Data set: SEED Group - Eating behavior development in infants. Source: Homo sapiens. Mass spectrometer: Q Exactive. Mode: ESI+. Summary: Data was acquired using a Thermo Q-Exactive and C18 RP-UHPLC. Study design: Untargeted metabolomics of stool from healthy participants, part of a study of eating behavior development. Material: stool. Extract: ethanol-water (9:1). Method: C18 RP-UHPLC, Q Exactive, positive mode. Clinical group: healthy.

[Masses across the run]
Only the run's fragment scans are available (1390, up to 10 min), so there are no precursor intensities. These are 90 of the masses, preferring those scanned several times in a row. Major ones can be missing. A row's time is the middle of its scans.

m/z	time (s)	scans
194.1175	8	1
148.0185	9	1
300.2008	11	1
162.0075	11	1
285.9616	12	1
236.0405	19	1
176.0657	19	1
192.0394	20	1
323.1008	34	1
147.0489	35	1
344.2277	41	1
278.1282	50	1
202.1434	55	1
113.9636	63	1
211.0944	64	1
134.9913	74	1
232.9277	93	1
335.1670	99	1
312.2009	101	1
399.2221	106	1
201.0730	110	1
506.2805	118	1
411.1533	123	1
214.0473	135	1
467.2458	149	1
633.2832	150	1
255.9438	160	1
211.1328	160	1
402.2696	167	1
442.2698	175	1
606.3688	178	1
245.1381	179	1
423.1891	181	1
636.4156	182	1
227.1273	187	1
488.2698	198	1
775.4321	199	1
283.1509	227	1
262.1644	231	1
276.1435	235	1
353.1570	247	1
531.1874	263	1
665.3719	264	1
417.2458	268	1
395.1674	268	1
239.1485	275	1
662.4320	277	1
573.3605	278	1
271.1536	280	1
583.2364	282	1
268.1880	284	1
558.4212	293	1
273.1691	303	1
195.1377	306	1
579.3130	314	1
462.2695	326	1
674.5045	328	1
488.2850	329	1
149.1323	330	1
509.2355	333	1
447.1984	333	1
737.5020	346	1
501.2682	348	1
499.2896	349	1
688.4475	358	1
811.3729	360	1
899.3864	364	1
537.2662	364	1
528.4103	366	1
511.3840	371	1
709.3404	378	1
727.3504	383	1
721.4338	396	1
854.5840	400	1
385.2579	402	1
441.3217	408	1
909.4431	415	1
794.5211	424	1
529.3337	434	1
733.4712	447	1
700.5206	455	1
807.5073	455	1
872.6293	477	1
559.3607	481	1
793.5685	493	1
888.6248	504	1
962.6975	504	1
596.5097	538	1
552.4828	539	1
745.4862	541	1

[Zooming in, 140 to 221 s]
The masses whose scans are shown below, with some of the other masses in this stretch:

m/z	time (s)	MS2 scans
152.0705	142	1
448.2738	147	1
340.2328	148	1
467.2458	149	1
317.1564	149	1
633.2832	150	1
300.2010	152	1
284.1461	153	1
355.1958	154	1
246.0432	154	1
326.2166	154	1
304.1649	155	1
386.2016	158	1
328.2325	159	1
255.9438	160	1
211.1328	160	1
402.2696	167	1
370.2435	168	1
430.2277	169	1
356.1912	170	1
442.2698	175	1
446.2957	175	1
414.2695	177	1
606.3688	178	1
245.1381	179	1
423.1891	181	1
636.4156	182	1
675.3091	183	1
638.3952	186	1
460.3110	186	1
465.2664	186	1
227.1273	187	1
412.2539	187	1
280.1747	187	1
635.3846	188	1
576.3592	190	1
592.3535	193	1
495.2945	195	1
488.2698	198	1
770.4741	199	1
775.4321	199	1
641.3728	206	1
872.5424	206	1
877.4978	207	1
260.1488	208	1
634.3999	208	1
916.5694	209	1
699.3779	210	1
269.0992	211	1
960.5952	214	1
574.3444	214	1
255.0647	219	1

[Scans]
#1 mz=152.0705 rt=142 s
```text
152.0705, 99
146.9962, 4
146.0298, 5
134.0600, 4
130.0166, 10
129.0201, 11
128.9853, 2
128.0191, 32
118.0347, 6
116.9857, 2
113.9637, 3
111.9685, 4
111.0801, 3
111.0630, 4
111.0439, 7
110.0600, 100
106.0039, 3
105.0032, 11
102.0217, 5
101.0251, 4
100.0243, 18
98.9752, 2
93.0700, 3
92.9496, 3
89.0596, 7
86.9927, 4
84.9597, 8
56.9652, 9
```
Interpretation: Best structure, with high confidence: Acetaminophen, CC(=O)Nc1ccc(O)cc1 (C8H9NO2, [M+H]+).
Ranked candidates for C8H9NO2 [M+H]+: 90% Acetaminophen, CC(=O)Nc1ccc(O)cc1; 10% something else
Peak formulas, by exact mass: 152.0705 C8H10NO2+ precursor; 134.0600 C8H8NO+ (loss of H2O); 111.0439 C6H7O2+ (loss of C2H3N); 110.0600 C6H8NO+ (loss of C2H2O)

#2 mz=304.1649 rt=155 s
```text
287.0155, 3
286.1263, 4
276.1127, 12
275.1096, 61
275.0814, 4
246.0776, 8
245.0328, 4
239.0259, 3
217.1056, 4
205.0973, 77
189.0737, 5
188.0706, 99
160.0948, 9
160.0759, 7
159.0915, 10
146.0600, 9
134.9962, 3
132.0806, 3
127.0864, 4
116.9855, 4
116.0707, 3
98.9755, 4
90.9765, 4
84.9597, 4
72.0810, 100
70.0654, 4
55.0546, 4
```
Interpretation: [M+H]+ of C16H21N3O3. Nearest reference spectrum Val-trp, CC(C)C(N)C(=O)NC(Cc1c[nH]c2ccccc12)C(=O)O; the fit is partial, so an isomer is as likely.
Peak formulas, by exact mass: 205.0973 C11H13N2O2+ (loss of C5H9NO); 188.0706 C11H10NO2+; 159.0915 C10H11N2+; 146.0600 C9H8NO+; 132.0806 C9H10N+; 127.0864 C6H11N2O+; 116.0707 C5H10NO2+; 72.0810 C4H10N+; 70.0654 C4H8N+; 55.0546 C4H7+

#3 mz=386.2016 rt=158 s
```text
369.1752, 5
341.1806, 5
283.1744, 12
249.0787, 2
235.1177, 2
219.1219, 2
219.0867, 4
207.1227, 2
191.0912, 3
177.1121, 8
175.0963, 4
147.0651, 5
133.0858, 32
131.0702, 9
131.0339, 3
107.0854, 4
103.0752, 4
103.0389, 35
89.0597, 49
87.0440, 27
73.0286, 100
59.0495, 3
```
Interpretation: C15H32NO10+; most likely C15H28O10 as [M+NH4]+. No structure assigned.
Peak formulas, by exact mass: 369.1752 C15H29O10+ (loss of NH3); 341.1806 C14H29O9+ (loss of CH3NO); 283.1744 C12H27O7+; 177.1121 C8H17O4+; 147.0651 C6H11O4+; 131.0702 C6H11O3+; 107.0854 C8H11+; 103.0752 C5H11O2+; 103.0389 C4H7O3+; 89.0597 C4H9O2+; 87.0440 C4H7O2+; 73.0286 C3H5O2+

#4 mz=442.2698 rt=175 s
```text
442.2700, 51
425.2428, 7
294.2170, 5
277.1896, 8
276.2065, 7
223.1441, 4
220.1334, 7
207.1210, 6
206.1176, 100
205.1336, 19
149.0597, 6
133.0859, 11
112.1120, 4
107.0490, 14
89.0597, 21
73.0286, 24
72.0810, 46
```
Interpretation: C25H36N3O4+; most likely C25H35N3O4 as [M+H]+. No structure assigned.
Ranked candidates for C25H35N3O4 [M+H]+: 17% NCCCCN(CCCNC(=O)CCc1ccc(O)cc1)C(=O)CCc1ccc(O)cc1 (in silico); 3% O=C(CCc1ccc(O)cc1)NCCCCNCCCNC(=O)CCc1ccc(O)cc1 (in silico); 80% something else
Peak formulas, by exact mass: 442.2700 C25H36N3O4+ precursor; 425.2428 C25H33N2O4+ (loss of NH3); 294.2170 C16H28N3O2+; 276.2065 C16H26N3O+; 220.1334 C13H18NO2+; 206.1176 C12H16NO2+; 205.1336 C12H17N2O+; 149.0597 C9H9O2+; 107.0490 C7H7O+; 73.0286 C3H5O2+; 72.0810 C4H10N+

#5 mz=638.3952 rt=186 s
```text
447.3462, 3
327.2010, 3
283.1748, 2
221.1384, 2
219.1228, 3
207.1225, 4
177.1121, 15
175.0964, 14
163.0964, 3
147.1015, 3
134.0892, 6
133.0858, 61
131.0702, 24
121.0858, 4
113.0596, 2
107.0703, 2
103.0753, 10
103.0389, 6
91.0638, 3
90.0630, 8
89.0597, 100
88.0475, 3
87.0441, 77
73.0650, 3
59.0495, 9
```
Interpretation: C27H60NO15+; most likely C27H56O15 as [M+NH4]+. No structure assigned.
Peak formulas, by exact mass: 177.1121 C8H17O4+; 175.0964 C8H15O4+; 131.0702 C6H11O3+; 103.0753 C5H11O2+; 103.0389 C4H7O3+; 89.0597 C4H9O2+; 87.0441 C4H7O2+; 59.0495 C3H7O+

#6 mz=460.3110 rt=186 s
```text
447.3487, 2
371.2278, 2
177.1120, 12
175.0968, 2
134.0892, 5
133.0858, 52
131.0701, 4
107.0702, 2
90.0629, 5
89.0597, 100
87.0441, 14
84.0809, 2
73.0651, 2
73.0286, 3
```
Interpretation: C20H46NO10+; most likely C20H42O10 as [M+NH4]+. No structure assigned.
Ranked candidates for C20H42O10 [M+NH4]+: 50% PEG-10EO, CCOCCOCCOCCOCCOCCOCCOCCOCCOCCO; 50% something else
Peak formulas, by exact mass: 177.1120 C8H17O4+; 89.0597 C4H9O2+; 87.0441 C4H7O2+

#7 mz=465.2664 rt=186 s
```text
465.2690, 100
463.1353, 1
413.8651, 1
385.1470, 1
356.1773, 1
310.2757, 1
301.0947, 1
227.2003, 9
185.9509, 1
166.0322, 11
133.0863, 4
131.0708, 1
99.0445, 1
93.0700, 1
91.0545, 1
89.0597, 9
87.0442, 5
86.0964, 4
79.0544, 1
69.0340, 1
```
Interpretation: Comes out with scan 6, and the two masses fit one molecule, C20H42O10, as [M+NH4]+ there and [M+Na]+ here. Without that clue: By mass alone: 131.0708 C6H11O3+, 99.0445 C5H7O2+, 93.0700 C7H9+, 91.0545 C7H7+, 89.0597 C4H9O2+, 87.0442 C4H7O2+, 86.0964 C5H12N+, 79.0544 C6H7+, 69.0340 C4H5O+.

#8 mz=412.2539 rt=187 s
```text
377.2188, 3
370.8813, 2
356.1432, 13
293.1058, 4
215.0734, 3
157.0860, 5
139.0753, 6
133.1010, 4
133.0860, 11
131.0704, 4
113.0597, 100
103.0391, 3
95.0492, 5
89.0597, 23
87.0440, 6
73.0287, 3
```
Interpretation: C18H38NO9+; most likely C18H34O9 as [M+NH4]+. No structure assigned.
Ranked candidates for C18H34O9 [M+NH4]+: 24% C=C(C)C(=O)OCCOCCOCCOCCOCCOCCOCCO; 5% C#COCCOCCOCCOCCOCCOCCOCCOCCO; 71% something else
Peak formulas, by exact mass: 157.0860 C8H13O3+; 139.0753 C8H11O2+; 113.0597 C6H9O2+; 95.0492 C6H7O+; 89.0597 C4H9O2+; 87.0440 C4H7O2+

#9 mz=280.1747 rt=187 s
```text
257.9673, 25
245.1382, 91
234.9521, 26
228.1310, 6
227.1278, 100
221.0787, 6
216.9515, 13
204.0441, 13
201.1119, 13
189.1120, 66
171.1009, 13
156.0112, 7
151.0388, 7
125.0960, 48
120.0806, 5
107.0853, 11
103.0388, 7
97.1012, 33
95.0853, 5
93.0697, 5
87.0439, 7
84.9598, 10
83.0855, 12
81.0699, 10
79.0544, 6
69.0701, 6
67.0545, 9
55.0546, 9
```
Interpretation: C12H26NO6+; most likely C12H22O6 as [M+NH4]+. No structure assigned.
Peak formulas, by exact mass: 245.1382 C12H21O5+ (loss of H2O + NH3); 227.1278 C12H19O4+ (loss of 2 H2O + NH3); 201.1119 C10H17O4+; 189.1120 C9H17O4+ (loss of C3H9NO2); 171.1009 C9H15O3+; 151.0388 C8H7O3+; 125.0960 C8H13O+; 107.0853 C8H11+; 103.0388 C4H7O3+; 97.1012 C7H13+; 95.0853 C7H11+; 93.0697 C7H9+; 87.0439 C4H7O2+; 83.0855 C6H11+; 81.0699 C6H9+; 79.0544 C6H7+; 69.0701 C5H9+; 67.0545 C5H7+; 55.0546 C4H7+

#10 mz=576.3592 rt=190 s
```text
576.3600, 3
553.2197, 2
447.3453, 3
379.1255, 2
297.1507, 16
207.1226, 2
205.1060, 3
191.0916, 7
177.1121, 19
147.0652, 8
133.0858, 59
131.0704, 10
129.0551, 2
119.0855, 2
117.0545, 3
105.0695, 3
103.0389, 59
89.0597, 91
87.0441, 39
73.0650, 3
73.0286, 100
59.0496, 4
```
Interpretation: C25H54NO13+; most likely C25H50O13 as [M+NH4]+. No structure assigned.
Ranked candidates for C25H50O13 [M+NH4]+: 34% CCOC(=O)CCOCCOCCOCCOCCOCCOCCOCCOCCOCCOCCO; 6% CCOCCOCCOCCOCCOCCOCCOCCOCCOCCOCCOCC(=O)OC; 60% something else
Peak formulas, by exact mass: 576.3600 C25H54NO13+ precursor; 191.0916 C8H15O5+; 177.1121 C8H17O4+; 147.0652 C6H11O4+; 131.0704 C6H11O3+; 103.0389 C4H7O3+; 89.0597 C4H9O2+; 87.0441 C4H7O2+; 73.0286 C3H5O2+

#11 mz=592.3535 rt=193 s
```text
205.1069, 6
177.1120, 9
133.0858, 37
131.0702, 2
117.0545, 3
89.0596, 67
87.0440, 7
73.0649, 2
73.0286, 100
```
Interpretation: C25H54NO14+; most likely C25H50O14 as [M+NH4]+. No structure assigned.
Ranked candidates for C25H50O14 [M+NH4]+: 19% O=COCCOCCOCCOCCOCCOCCOCCOCCOCCOCCOCCOCCO (in silico); 5% COC(=O)COCCOCCOCCOCCOCCOCCOCCOCCOCCOCCOCCO; 4% O=C(O)CCOCCOCCOCCOCCOCCOCCOCCOCCOCCOCCOCCO; 72% something else
Peak formulas, by exact mass: 205.1069 C9H17O5+; 177.1120 C8H17O4+; 89.0596 C4H9O2+; 87.0440 C4H7O2+; 73.0286 C3H5O2+

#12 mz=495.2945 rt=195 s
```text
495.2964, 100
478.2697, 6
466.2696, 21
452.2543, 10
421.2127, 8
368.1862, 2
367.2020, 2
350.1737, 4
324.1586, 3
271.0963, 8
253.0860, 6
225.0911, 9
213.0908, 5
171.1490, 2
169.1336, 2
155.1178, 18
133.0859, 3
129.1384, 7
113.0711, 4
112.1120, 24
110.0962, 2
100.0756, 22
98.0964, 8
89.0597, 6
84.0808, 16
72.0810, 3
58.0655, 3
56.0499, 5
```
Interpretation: C28H39N4O4+; most likely C28H38N4O4 as [M+H]+. No structure assigned.
Ranked candidates for C28H38N4O4 [M+H]+: 18% O=C1CC2NCCCNCCCCN(CCCN1)C(=O)CCc1ccc(O)c(c1)Oc1ccc2cc1 (in silico); 82% something else
Peak formulas, by exact mass: 495.2964 C28H39N4O4+ precursor; 478.2697 C28H36N3O4+ (loss of NH3); 466.2696 C27H36N3O4+ (loss of CH3N); 452.2543 C26H34N3O4+ (loss of C2H5N); 421.2127 C25H29N2O4+ (loss of C3H10N2); 368.1862 C22H26NO4+; 367.2020 C22H27N2O3+; 324.1586 C20H22NO3+; 271.0963 C16H15O4+; 253.0860 C16H13O3+; 225.0911 C15H13O2+; 213.0908 C14H13O2+; 171.1490 C9H19N2O+; 169.1336 C9H17N2O+; 155.1178 C8H15N2O+; 129.1384 C7H17N2+; 113.0711 C5H9N2O+; 112.1120 C7H14N+; 110.0962 C7H12N+; 100.0756 C5H10NO+; 98.0964 C6H12N+; 84.0808 C5H10N+; 72.0810 C4H10N+; 58.0655 C3H8N+; 56.0499 C3H6N+

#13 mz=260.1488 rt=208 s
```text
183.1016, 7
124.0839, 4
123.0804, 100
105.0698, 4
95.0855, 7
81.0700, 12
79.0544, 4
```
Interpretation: Ion formula C12H22NO5+; adduct and structure open.
Peak formulas, by exact mass: 183.1016 C10H15O3+ (loss of C2H7NO2); 123.0804 C8H11O+; 95.0855 C7H11+; 81.0700 C6H9+

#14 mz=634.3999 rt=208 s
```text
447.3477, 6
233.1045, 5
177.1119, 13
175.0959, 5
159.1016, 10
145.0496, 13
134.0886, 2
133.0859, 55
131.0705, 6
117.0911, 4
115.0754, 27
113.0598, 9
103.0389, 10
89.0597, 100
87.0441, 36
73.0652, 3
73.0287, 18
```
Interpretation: C28H60NO14+; most likely C28H56O14 as [M+NH4]+. No structure assigned.
Ranked candidates for C28H56O14 [M+NH4]+: 9% C=COCCOCCOCCOCCOCCOCCOCCOCCOCCOCCOCCOCCOCCO (in silico); 4% OCCOCCOCCOCCOCCOCCOCC=CCOCCOCCOCCOCCOCCOCCO (in silico); 4% CCCC(=O)OCCOCCOCCOCCOCCOCCOCCOCCOCCOCCOCCOCCO; 83% something else
Peak formulas, by exact mass: 177.1119 C8H17O4+; 175.0959 C8H15O4+; 159.1016 C8H15O3+; 145.0496 C6H9O4+; 131.0705 C6H11O3+; 117.0911 C6H13O2+; 115.0754 C6H11O2+; 113.0598 C6H9O2+; 103.0389 C4H7O3+; 89.0597 C4H9O2+; 87.0441 C4H7O2+; 73.0287 C3H5O2+

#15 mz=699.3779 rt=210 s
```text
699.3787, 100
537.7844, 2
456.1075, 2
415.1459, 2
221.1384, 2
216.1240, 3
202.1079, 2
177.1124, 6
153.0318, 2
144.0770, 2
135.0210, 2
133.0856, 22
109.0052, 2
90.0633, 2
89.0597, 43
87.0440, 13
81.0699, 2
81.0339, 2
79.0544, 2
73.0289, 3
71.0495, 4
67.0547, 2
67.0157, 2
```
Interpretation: C30H60NaO16+; most likely C30H60O16 as [M+Na]+. No structure assigned. Another ion of the same compound would help confirm this.
Peak formulas, by exact mass: 699.3787 C30H60NaO16+ precursor; 221.1384 C10H21O5+; 177.1124 C8H17O4+; 89.0597 C4H9O2+; 87.0440 C4H7O2+; 81.0339 C5H5O+; 79.0544 C6H7+; 73.0289 C3H5O2+; 71.0495 C4H7O+; 67.0157 C2H4NaO+

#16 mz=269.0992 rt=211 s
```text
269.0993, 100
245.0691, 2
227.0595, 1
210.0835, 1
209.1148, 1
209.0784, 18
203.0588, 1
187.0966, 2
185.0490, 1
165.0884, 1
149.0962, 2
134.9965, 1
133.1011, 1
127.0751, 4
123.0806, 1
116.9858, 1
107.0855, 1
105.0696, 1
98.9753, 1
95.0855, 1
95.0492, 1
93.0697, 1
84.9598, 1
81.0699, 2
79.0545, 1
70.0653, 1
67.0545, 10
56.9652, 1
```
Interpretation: C11H18NaO6+; most likely C11H18O6 as [M+Na]+. No structure assigned.
Ranked candidates for C11H18O6 [M+Na]+: 10% [3-acetyloxy-2-(acetyloxymethyl)-2-methylpropyl] acetate, CC(=O)OCC(C)(COC(C)=O)COC(C)=O; 5% [4-acetyloxy-3-(acetyloxymethyl)butyl] acetate, CC(=O)OCCC(COC(C)=O)COC(C)=O; 85% something else
Peak formulas, by exact mass: 269.0993 C11H18NaO6+ precursor; 209.0784 C9H14NaO4+ (loss of C2H4O2); 187.0966 C9H15O4+ (loss of C2H3NaO2); 149.0962 C10H13O+; 127.0751 C7H11O2+; 95.0855 C7H11+; 81.0699 C6H9+; 67.0545 C5H7+

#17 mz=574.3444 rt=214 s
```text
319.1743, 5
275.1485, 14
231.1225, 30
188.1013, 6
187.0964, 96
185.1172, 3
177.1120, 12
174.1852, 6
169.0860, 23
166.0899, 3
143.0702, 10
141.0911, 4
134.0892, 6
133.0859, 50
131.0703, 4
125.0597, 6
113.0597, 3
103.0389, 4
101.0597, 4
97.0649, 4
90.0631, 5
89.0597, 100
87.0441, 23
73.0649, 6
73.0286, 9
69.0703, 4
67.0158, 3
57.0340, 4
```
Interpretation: C25H52NO13+; most likely C25H48O13 as [M+NH4]+. No structure assigned.
Ranked candidates for C25H48O13 [M+NH4]+: 19% O=C(O)CCCCCC(=O)OCCOCCOCCOCCOCCOCCOCCOCCOCCO (in silico); 81% something else
Peak formulas, by exact mass: 275.1485 C13H23O6+; 231.1225 C11H19O5+; 187.0964 C9H15O4+; 177.1120 C8H17O4+; 174.1852 C10H24NO+; 169.0860 C9H13O3+; 143.0702 C7H11O3+; 141.0911 C8H13O2+; 125.0597 C7H9O2+; 101.0597 C5H9O2+; 89.0597 C4H9O2+; 87.0441 C4H7O2+; 73.0649 C4H9O+; 73.0286 C3H5O2+; 69.0703 C5H9+; 57.0340 C3H5O+

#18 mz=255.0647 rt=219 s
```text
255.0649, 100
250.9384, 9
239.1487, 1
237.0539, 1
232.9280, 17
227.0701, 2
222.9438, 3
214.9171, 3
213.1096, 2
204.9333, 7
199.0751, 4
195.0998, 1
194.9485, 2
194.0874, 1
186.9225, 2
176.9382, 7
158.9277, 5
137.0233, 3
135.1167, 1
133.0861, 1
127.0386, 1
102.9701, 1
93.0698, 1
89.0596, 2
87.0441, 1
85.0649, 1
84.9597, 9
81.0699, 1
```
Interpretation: Likely inorganic or metal-containing ion.

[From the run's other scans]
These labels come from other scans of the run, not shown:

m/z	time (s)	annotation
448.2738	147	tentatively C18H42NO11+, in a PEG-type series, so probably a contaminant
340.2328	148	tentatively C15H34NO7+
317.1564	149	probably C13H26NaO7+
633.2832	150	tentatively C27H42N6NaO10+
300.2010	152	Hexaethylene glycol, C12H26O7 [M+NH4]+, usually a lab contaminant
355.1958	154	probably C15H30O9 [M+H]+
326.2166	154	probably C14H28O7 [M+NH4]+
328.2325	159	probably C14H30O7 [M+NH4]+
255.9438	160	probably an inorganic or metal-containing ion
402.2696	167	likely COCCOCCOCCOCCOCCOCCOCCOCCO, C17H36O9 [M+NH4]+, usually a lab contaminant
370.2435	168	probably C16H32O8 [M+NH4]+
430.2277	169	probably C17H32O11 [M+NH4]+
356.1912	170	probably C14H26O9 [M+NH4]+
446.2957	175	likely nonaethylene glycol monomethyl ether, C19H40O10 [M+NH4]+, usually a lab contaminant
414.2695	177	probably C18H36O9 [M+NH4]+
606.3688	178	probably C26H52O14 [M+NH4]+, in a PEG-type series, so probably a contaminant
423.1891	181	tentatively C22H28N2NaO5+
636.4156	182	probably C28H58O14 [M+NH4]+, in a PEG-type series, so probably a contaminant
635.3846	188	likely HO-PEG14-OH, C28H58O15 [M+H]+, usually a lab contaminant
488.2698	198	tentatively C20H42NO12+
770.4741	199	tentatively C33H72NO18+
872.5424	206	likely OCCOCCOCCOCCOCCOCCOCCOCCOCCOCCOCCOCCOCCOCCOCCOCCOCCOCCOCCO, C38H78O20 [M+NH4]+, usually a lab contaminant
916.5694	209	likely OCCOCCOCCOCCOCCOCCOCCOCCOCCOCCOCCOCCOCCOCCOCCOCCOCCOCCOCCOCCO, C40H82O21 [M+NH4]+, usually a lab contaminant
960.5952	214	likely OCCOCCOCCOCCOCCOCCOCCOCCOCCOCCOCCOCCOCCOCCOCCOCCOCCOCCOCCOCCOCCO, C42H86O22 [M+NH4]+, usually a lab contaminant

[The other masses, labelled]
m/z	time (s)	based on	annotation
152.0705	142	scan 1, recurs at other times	Acetaminophen, C8H9NO2 [M+H]+ (perhaps background, or a peak's tail)
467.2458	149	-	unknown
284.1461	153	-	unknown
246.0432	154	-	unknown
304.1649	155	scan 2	tentatively Val-trp or an isomer, C16H21N3O3 [M+H]+
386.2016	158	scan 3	probably C15H28O10 [M+NH4]+
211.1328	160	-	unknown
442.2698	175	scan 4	probably C25H35N3O4 [M+H]+
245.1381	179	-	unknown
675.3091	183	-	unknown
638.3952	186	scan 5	probably C27H56O15 [M+NH4]+, in a PEG-type series, so probably a contaminant
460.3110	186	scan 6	probably C20H42O10 [M+NH4]+
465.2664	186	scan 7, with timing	probably [M+Na]+ of the molecule that gives 460.3110 (C20H42O10)
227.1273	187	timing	probably [M+H-2H2O]+ of the molecule that gives 280.1747 (C12H22O6)
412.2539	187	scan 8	probably C18H34O9 [M+NH4]+
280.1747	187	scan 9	probably C12H22O6 [M+NH4]+
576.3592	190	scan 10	probably C25H50O13 [M+NH4]+, in a PEG-type series, so probably a contaminant
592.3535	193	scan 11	probably C25H50O14 [M+NH4]+
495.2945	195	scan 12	probably C28H38N4O4 [M+H]+
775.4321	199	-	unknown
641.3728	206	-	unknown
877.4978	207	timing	probably [M+Na]+ of the molecule that gives 872.5424 (C38H78O20), usually a lab contaminant
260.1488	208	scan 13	C12H22NO5+
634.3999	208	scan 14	probably C28H56O14 [M+NH4]+
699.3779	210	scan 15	probably C30H60O16 [M+Na]+
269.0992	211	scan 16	probably C11H18O6 [M+Na]+
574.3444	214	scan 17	probably C25H48O13 [M+NH4]+
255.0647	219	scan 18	probably an inorganic or metal-containing ion

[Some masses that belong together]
- At 186 s, 2 masses probably come from one molecule, C20H42O10: 460.3110 [M+NH4]+ and 465.2664 [M+Na]+.
- At 187 s, 2 masses probably come from one molecule, C12H22O6: 280.1747 [M+NH4]+ and 227.1273 [M+H-2H2O]+.
- At 206 s, 2 masses probably come from one molecule, likely OCCOCCOCCOCCOCCOCCOCCOCCOCCOCCOCCOCCOCCOCCOCCOCCOCCOCCOCCO (C38H78O20), usually a lab contaminant: 872.5424 [M+NH4]+ and 877.4978 [M+Na]+.